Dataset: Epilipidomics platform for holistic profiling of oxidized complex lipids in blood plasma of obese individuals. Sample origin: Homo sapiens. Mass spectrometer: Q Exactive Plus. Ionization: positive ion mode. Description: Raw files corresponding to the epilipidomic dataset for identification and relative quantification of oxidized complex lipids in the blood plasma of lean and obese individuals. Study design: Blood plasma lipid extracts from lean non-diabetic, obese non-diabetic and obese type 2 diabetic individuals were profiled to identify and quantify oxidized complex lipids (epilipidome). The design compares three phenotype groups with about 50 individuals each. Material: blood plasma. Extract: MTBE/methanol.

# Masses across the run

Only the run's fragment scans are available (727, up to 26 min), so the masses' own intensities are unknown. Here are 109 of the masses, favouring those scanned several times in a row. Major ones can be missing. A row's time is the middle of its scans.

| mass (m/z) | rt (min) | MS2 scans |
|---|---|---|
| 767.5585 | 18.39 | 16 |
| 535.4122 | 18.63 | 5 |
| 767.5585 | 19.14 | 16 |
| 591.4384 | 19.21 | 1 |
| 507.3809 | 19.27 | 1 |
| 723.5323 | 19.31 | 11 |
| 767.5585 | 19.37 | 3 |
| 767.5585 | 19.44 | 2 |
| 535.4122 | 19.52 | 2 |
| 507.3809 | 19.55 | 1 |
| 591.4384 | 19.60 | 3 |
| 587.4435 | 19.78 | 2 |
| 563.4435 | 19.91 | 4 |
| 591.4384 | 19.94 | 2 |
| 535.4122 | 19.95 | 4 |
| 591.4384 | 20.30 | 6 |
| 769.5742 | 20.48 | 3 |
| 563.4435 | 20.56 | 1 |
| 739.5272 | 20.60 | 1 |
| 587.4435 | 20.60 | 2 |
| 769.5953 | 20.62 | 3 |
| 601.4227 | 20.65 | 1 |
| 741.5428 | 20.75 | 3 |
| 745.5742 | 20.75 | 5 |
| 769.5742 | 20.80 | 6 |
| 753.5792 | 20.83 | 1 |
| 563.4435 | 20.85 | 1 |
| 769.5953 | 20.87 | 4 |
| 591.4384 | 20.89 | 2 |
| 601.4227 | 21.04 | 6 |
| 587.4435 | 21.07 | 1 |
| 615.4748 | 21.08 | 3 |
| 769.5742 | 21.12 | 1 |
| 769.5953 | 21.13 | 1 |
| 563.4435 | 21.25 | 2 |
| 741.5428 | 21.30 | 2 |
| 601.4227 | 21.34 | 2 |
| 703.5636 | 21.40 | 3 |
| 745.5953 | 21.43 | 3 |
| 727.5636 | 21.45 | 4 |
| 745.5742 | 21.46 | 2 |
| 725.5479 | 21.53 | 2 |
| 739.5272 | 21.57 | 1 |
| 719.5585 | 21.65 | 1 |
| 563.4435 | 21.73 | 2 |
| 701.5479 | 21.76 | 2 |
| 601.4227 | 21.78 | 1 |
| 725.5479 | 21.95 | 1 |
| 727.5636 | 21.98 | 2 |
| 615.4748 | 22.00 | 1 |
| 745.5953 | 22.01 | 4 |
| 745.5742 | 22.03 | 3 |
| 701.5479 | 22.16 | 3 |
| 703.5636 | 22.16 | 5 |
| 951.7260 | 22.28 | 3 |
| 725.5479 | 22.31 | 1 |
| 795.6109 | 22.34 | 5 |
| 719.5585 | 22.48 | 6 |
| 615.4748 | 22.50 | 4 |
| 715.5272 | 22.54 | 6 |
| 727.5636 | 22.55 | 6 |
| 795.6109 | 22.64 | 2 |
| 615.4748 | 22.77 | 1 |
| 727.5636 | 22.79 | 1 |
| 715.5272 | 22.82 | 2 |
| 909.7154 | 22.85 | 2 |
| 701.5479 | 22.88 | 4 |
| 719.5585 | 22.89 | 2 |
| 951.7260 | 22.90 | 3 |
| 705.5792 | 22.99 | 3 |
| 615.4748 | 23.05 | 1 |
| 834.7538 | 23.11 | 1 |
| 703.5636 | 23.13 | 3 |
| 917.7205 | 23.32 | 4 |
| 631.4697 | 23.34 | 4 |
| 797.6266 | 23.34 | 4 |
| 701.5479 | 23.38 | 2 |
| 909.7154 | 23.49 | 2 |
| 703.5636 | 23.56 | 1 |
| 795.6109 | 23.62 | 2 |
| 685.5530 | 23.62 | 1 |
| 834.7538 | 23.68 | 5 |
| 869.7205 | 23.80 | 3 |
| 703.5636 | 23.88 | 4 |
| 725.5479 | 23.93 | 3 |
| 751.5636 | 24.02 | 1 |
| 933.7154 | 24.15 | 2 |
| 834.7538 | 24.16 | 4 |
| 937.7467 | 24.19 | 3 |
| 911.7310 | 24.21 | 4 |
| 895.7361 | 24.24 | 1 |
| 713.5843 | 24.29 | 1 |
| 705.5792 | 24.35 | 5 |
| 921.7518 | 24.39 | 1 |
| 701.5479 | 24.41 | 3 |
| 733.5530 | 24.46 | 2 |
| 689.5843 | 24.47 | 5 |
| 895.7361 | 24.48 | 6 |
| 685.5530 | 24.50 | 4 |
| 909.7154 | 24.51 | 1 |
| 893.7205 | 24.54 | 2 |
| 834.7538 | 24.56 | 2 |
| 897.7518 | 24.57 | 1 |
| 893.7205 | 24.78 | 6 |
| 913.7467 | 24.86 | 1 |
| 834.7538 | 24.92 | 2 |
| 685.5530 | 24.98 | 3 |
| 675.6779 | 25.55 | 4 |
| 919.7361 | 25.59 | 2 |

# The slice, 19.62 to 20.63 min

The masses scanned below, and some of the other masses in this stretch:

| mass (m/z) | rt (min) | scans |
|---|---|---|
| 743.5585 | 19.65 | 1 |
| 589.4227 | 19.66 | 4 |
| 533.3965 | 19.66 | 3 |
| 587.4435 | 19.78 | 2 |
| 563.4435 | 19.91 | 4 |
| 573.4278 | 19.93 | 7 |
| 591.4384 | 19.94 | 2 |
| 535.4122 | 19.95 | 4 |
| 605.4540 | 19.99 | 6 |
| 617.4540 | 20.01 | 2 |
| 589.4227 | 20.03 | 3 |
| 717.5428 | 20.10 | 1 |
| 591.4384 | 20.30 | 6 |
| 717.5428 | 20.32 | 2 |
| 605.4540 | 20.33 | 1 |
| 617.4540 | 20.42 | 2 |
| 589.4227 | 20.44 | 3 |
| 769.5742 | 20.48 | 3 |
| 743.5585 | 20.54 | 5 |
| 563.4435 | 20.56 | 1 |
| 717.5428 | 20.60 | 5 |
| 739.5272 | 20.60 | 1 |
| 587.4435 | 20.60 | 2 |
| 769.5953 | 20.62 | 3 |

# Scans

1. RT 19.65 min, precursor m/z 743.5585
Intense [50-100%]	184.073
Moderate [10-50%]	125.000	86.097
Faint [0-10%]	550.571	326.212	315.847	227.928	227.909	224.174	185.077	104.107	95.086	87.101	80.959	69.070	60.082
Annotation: By mass alone: 104.107 C5H14NO+, 86.097 C5H12N+. No confident formula. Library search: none.

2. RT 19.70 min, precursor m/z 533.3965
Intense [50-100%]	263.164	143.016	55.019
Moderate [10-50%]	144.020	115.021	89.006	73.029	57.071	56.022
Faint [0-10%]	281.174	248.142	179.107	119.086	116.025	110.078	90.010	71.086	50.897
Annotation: By mass alone: 73.029 C3H5O2+, 71.086 C5H11+. No confident formula. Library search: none.

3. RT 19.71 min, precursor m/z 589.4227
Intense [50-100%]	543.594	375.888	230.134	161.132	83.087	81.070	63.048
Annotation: Ion formula probably C32H62O7P+. A better scan would help confirm this.

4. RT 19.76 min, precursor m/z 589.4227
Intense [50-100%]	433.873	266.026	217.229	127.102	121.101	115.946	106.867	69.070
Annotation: Ion formula probably C32H62O7P+. A better scan would help confirm this.

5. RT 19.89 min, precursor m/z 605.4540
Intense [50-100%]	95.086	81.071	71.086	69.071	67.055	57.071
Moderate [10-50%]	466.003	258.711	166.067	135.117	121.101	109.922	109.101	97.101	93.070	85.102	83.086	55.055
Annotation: Tentatively the lipid PA O-30:1 (C33H65O7P, [M+H]+). A better scan would help confirm this. Estimated probability 0.66.
Annotated peaks:
- 55.055: C4H7+
- 57.071: C4H9+
- 67.055: C5H7+
- 69.071: C5H9+
- 71.086: C5H11+
- 81.071: C6H9+
- 83.086: C6H11+
- 85.102: C6H13+
- 93.070: C7H9+
- 95.086: C7H11+
- 97.101: C7H13+
- 109.101: C8H13+
- 135.117: C10H15+

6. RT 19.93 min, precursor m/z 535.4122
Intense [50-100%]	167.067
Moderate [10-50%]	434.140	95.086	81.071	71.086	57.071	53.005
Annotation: By mass alone: 95.086 C7H11+, 71.086 C5H11+. No confident formula. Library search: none.

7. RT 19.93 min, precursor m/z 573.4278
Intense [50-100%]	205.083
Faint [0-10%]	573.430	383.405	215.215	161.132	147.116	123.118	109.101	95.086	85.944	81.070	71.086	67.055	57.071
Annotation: Ion formula probably C37H58NaO3+. A better scan would help confirm this.

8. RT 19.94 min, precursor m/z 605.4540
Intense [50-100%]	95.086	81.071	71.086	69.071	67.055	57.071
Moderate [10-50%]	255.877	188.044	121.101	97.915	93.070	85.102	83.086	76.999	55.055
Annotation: By mass alone: 95.086 C7H11+, 93.070 C7H9+, 85.102 C6H13+, 81.071 C6H9+, 69.071 C5H9+, 67.055 C5H7+. No confident formula. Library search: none.

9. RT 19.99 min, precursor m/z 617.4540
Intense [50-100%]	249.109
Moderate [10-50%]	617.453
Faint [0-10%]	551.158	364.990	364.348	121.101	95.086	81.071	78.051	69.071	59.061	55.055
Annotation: Ion formula probably C34H66O7P+. A better scan would help confirm this. Some main peaks are unassigned, so the spectrum may be mixed.

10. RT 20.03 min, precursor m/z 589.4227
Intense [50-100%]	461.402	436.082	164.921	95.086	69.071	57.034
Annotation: Ion formula probably C32H62O7P+. A better scan would help confirm this. Estimated probability 0.69.
Possible structures for C32H63O8P [M+H-H2O]+ (probability):
- 0.18 CCCCCCCCCCCCCC(=O)OCC(COP(=O)(O)OC)OC(=O)CCCCCCCCCCCCC
- 0.82 not listed
Annotated peaks:
- 57.034: C3H5O+
- 69.071: C5H9+
- 95.086: C7H11+
- 461.402: C30H53O3+

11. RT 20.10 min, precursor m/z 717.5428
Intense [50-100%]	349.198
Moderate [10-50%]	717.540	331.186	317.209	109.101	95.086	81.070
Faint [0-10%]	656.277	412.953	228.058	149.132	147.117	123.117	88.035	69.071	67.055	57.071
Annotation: Ion formula probably C45H74NaO5+.

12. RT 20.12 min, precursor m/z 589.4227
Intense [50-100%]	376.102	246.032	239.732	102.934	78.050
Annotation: Ion formula probably C32H62O7P+. A better scan would help confirm this.

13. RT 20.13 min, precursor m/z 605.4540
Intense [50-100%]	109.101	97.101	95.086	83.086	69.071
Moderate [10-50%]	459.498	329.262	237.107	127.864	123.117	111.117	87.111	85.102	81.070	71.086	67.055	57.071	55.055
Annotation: Candidate ion formulas, none certain: C33H66O7P+, score 0.54. Top candidate: [M+H]+ of C33H65O7P. If C33H66O7P+: fragment formulas: 123.117 C9H15+, 111.117 C8H15+, 109.101 C8H13+, 97.101 C7H13+, 95.086 C7H11+, 85.102 C6H13+, 83.086 C6H11+, 81.070 C6H9+, 71.086 C5H11+, 69.071 C5H9+, 67.055 C5H7+, 57.071 C4H9+, 55.055 C4H7+. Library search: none.

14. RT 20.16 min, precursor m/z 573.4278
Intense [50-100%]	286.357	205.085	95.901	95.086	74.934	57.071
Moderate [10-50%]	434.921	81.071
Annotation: Ion C37H58NaO3+, likely [M+Na]+ of C37H58O3; structure open. A better scan would help confirm this. Estimated probability 0.80.
Annotated peaks:
- 57.071: C4H9+
- 81.071: C6H9+
- 95.086: C7H11+
- 205.085: C10H14NaO3+

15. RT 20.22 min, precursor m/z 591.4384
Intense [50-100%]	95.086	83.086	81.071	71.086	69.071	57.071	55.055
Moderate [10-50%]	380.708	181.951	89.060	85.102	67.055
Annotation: Ion formula probably C37H60NaO4+. This ion alone may not settle the call. Estimated probability 0.56.
Annotated peaks:
- 55.055: C4H7+
- 57.071: C4H9+
- 67.055: C5H7+
- 69.071: C5H9+
- 71.086: C5H11+
- 81.071: C6H9+
- 83.086: C6H11+
- 85.102: C6H13+
- 95.086: C7H11+

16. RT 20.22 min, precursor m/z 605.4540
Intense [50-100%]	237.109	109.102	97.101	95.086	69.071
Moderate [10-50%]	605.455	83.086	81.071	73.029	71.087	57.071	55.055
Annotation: By mass alone: 109.102 C8H13+, 97.101 C7H13+, 95.086 C7H11+, 83.086 C6H11+, 81.071 C6H9+, 69.071 C5H9+. No confident formula. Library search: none.

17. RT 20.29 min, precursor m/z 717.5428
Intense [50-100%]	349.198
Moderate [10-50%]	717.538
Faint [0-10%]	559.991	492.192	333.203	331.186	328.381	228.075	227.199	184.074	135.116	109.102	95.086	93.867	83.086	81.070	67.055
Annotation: Ion formula probably C45H74NaO5+.

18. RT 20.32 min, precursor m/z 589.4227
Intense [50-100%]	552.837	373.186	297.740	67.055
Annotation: Ion formula probably C32H62O7P+. A better scan would help confirm this.

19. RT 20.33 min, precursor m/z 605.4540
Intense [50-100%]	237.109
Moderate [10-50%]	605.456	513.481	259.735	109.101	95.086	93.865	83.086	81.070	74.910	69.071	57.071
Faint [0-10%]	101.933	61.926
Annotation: By mass alone: 109.101 C8H13+, 95.086 C7H11+, 83.086 C6H11+, 81.070 C6H9+. No confident formula. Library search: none.

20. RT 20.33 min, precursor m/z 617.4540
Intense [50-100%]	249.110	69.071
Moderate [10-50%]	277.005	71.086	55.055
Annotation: Tentatively the lipid PA 31:0 (C34H67O8P, [M+H-H2O]+).

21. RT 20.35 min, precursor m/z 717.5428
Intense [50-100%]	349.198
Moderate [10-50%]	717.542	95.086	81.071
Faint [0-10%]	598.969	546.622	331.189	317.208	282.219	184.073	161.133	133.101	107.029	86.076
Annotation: Ion formula probably C45H74NaO5+.

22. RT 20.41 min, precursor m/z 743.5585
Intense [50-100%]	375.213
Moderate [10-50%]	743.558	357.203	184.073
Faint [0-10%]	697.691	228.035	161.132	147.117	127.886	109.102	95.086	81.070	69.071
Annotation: By mass alone: 147.117 C11H15+, 109.102 C8H13+, 95.086 C7H11+, 81.070 C6H9+. No confident formula. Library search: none.

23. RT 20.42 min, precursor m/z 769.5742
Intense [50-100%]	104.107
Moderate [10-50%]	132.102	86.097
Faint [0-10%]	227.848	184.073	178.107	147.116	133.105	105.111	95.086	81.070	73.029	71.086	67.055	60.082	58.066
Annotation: By mass alone: 104.107 C5H14NO+, 86.097 C5H12N+, 73.029 C3H5O2+. Commonly read as 104.107 (choline), though other structures fit. No confident formula. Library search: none.

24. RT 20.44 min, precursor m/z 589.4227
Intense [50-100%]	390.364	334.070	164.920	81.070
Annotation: Ion formula probably C32H62O7P+. A better scan would help confirm this.

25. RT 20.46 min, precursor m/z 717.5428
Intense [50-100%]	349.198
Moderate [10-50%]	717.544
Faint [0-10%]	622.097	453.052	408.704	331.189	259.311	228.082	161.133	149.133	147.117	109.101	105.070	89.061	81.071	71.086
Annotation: Ion formula probably C45H74NaO5+.

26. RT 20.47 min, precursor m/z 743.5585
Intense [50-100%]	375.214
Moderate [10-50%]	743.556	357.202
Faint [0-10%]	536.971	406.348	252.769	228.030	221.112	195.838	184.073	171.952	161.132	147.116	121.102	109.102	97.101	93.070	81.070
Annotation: By mass alone: 109.102 C8H13+, 93.070 C7H9+, 81.070 C6H9+. No confident formula. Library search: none.

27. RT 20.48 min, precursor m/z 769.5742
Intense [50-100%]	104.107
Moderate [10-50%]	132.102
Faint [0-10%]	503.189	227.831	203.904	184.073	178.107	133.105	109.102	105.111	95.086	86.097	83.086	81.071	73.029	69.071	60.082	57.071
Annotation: By mass alone: 104.107 C5H14NO+, 86.097 C5H12N+, 73.029 C3H5O2+. Commonly read as 104.107 (choline), though other structures fit. No confident formula. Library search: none.

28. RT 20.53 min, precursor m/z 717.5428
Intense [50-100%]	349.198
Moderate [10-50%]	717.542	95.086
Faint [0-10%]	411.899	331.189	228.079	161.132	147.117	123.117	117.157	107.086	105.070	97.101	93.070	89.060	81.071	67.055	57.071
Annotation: Ion formula probably C45H74NaO5+.

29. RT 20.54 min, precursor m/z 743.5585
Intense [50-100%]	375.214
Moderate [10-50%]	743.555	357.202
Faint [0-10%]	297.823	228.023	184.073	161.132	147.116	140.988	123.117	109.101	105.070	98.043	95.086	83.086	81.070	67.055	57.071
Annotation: By mass alone: 109.101 C8H13+, 95.086 C7H11+, 81.070 C6H9+, 67.055 C5H7+. No confident formula. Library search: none.

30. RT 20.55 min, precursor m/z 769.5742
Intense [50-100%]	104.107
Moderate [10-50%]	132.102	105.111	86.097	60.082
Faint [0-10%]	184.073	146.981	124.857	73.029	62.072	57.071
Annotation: By mass alone: 104.107 C5H14NO+, 86.097 C5H12N+, 73.029 C3H5O2+. Commonly read as 104.107 (choline), though other structures fit. No confident formula. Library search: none.

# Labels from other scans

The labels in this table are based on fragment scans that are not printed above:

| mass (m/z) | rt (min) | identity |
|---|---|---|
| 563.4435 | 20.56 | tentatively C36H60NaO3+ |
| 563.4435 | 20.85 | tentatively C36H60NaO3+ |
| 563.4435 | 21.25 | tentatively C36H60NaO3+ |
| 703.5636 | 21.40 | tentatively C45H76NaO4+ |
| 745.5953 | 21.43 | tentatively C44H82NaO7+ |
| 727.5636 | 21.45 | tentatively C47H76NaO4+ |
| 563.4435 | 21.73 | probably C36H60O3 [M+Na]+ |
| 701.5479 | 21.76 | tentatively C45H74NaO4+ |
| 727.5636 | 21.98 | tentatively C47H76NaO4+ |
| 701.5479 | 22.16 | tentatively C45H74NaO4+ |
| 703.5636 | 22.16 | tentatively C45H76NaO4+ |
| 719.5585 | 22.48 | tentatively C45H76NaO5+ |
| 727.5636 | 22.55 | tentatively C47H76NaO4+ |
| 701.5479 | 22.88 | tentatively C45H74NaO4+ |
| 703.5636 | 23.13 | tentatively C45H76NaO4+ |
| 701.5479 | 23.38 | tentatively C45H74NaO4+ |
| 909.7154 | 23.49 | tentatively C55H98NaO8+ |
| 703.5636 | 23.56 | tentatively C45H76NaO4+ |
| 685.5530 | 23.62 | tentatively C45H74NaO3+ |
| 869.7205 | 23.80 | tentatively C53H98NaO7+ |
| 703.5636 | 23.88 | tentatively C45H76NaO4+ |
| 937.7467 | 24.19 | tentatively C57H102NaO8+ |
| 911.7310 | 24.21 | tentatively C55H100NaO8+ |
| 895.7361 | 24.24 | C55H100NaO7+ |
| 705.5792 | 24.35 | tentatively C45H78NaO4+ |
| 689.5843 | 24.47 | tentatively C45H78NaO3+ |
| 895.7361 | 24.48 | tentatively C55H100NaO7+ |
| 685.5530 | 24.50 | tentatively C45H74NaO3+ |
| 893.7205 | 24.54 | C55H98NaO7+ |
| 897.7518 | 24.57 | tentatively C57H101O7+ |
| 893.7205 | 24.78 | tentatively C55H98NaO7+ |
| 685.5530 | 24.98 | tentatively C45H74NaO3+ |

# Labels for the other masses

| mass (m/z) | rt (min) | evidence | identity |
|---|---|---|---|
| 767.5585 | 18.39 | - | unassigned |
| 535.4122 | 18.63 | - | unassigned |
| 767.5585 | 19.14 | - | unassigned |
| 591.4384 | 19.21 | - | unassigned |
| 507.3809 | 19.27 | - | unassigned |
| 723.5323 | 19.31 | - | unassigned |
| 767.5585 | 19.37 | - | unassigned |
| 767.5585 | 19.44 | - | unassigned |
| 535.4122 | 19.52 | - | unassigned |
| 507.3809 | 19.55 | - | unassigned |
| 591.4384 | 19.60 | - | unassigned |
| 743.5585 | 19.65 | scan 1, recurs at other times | unassigned (perhaps background, or a peak's tail) |
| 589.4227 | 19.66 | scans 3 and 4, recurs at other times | tentatively C32H62O7P+ (perhaps background, or a peak's tail) |
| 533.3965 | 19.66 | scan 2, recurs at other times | unassigned (perhaps background, or a peak's tail) |
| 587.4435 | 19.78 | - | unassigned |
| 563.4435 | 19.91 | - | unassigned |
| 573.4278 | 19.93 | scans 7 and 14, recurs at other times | probably C37H58O3 [M+Na]+ (perhaps background, or a peak's tail) |
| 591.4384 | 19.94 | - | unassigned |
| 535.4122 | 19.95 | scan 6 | unassigned |
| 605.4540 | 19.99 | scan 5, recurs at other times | tentatively PA O-30:1, C33H65O7P [M+H]+ (perhaps background, or a peak's tail) |
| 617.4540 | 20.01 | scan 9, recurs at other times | tentatively C34H66O7P+ (the spectrum may be mixed) (perhaps background, or a peak's tail) |
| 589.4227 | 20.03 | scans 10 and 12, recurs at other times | tentatively C32H62O7P+ (perhaps background, or a peak's tail) |
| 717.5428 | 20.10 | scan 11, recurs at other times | tentatively C45H74NaO5+ (perhaps background, or a peak's tail) |
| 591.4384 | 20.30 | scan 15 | tentatively C37H60NaO4+ |
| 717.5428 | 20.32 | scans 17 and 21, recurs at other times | tentatively C45H74NaO5+ (perhaps background, or a peak's tail) |
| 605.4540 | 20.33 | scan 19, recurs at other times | unassigned (perhaps background, or a peak's tail) |
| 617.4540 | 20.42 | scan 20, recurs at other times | tentatively PA 31:0, C34H67O8P [M+H-H2O]+ (perhaps background, or a peak's tail) |
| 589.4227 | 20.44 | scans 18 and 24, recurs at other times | tentatively C32H62O7P+ (perhaps background, or a peak's tail) |
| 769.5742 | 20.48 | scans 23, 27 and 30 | unassigned |
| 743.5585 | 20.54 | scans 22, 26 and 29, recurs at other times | unassigned (perhaps background, or a peak's tail) |
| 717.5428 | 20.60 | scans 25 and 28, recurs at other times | tentatively C45H74NaO5+ (perhaps background, or a peak's tail) |
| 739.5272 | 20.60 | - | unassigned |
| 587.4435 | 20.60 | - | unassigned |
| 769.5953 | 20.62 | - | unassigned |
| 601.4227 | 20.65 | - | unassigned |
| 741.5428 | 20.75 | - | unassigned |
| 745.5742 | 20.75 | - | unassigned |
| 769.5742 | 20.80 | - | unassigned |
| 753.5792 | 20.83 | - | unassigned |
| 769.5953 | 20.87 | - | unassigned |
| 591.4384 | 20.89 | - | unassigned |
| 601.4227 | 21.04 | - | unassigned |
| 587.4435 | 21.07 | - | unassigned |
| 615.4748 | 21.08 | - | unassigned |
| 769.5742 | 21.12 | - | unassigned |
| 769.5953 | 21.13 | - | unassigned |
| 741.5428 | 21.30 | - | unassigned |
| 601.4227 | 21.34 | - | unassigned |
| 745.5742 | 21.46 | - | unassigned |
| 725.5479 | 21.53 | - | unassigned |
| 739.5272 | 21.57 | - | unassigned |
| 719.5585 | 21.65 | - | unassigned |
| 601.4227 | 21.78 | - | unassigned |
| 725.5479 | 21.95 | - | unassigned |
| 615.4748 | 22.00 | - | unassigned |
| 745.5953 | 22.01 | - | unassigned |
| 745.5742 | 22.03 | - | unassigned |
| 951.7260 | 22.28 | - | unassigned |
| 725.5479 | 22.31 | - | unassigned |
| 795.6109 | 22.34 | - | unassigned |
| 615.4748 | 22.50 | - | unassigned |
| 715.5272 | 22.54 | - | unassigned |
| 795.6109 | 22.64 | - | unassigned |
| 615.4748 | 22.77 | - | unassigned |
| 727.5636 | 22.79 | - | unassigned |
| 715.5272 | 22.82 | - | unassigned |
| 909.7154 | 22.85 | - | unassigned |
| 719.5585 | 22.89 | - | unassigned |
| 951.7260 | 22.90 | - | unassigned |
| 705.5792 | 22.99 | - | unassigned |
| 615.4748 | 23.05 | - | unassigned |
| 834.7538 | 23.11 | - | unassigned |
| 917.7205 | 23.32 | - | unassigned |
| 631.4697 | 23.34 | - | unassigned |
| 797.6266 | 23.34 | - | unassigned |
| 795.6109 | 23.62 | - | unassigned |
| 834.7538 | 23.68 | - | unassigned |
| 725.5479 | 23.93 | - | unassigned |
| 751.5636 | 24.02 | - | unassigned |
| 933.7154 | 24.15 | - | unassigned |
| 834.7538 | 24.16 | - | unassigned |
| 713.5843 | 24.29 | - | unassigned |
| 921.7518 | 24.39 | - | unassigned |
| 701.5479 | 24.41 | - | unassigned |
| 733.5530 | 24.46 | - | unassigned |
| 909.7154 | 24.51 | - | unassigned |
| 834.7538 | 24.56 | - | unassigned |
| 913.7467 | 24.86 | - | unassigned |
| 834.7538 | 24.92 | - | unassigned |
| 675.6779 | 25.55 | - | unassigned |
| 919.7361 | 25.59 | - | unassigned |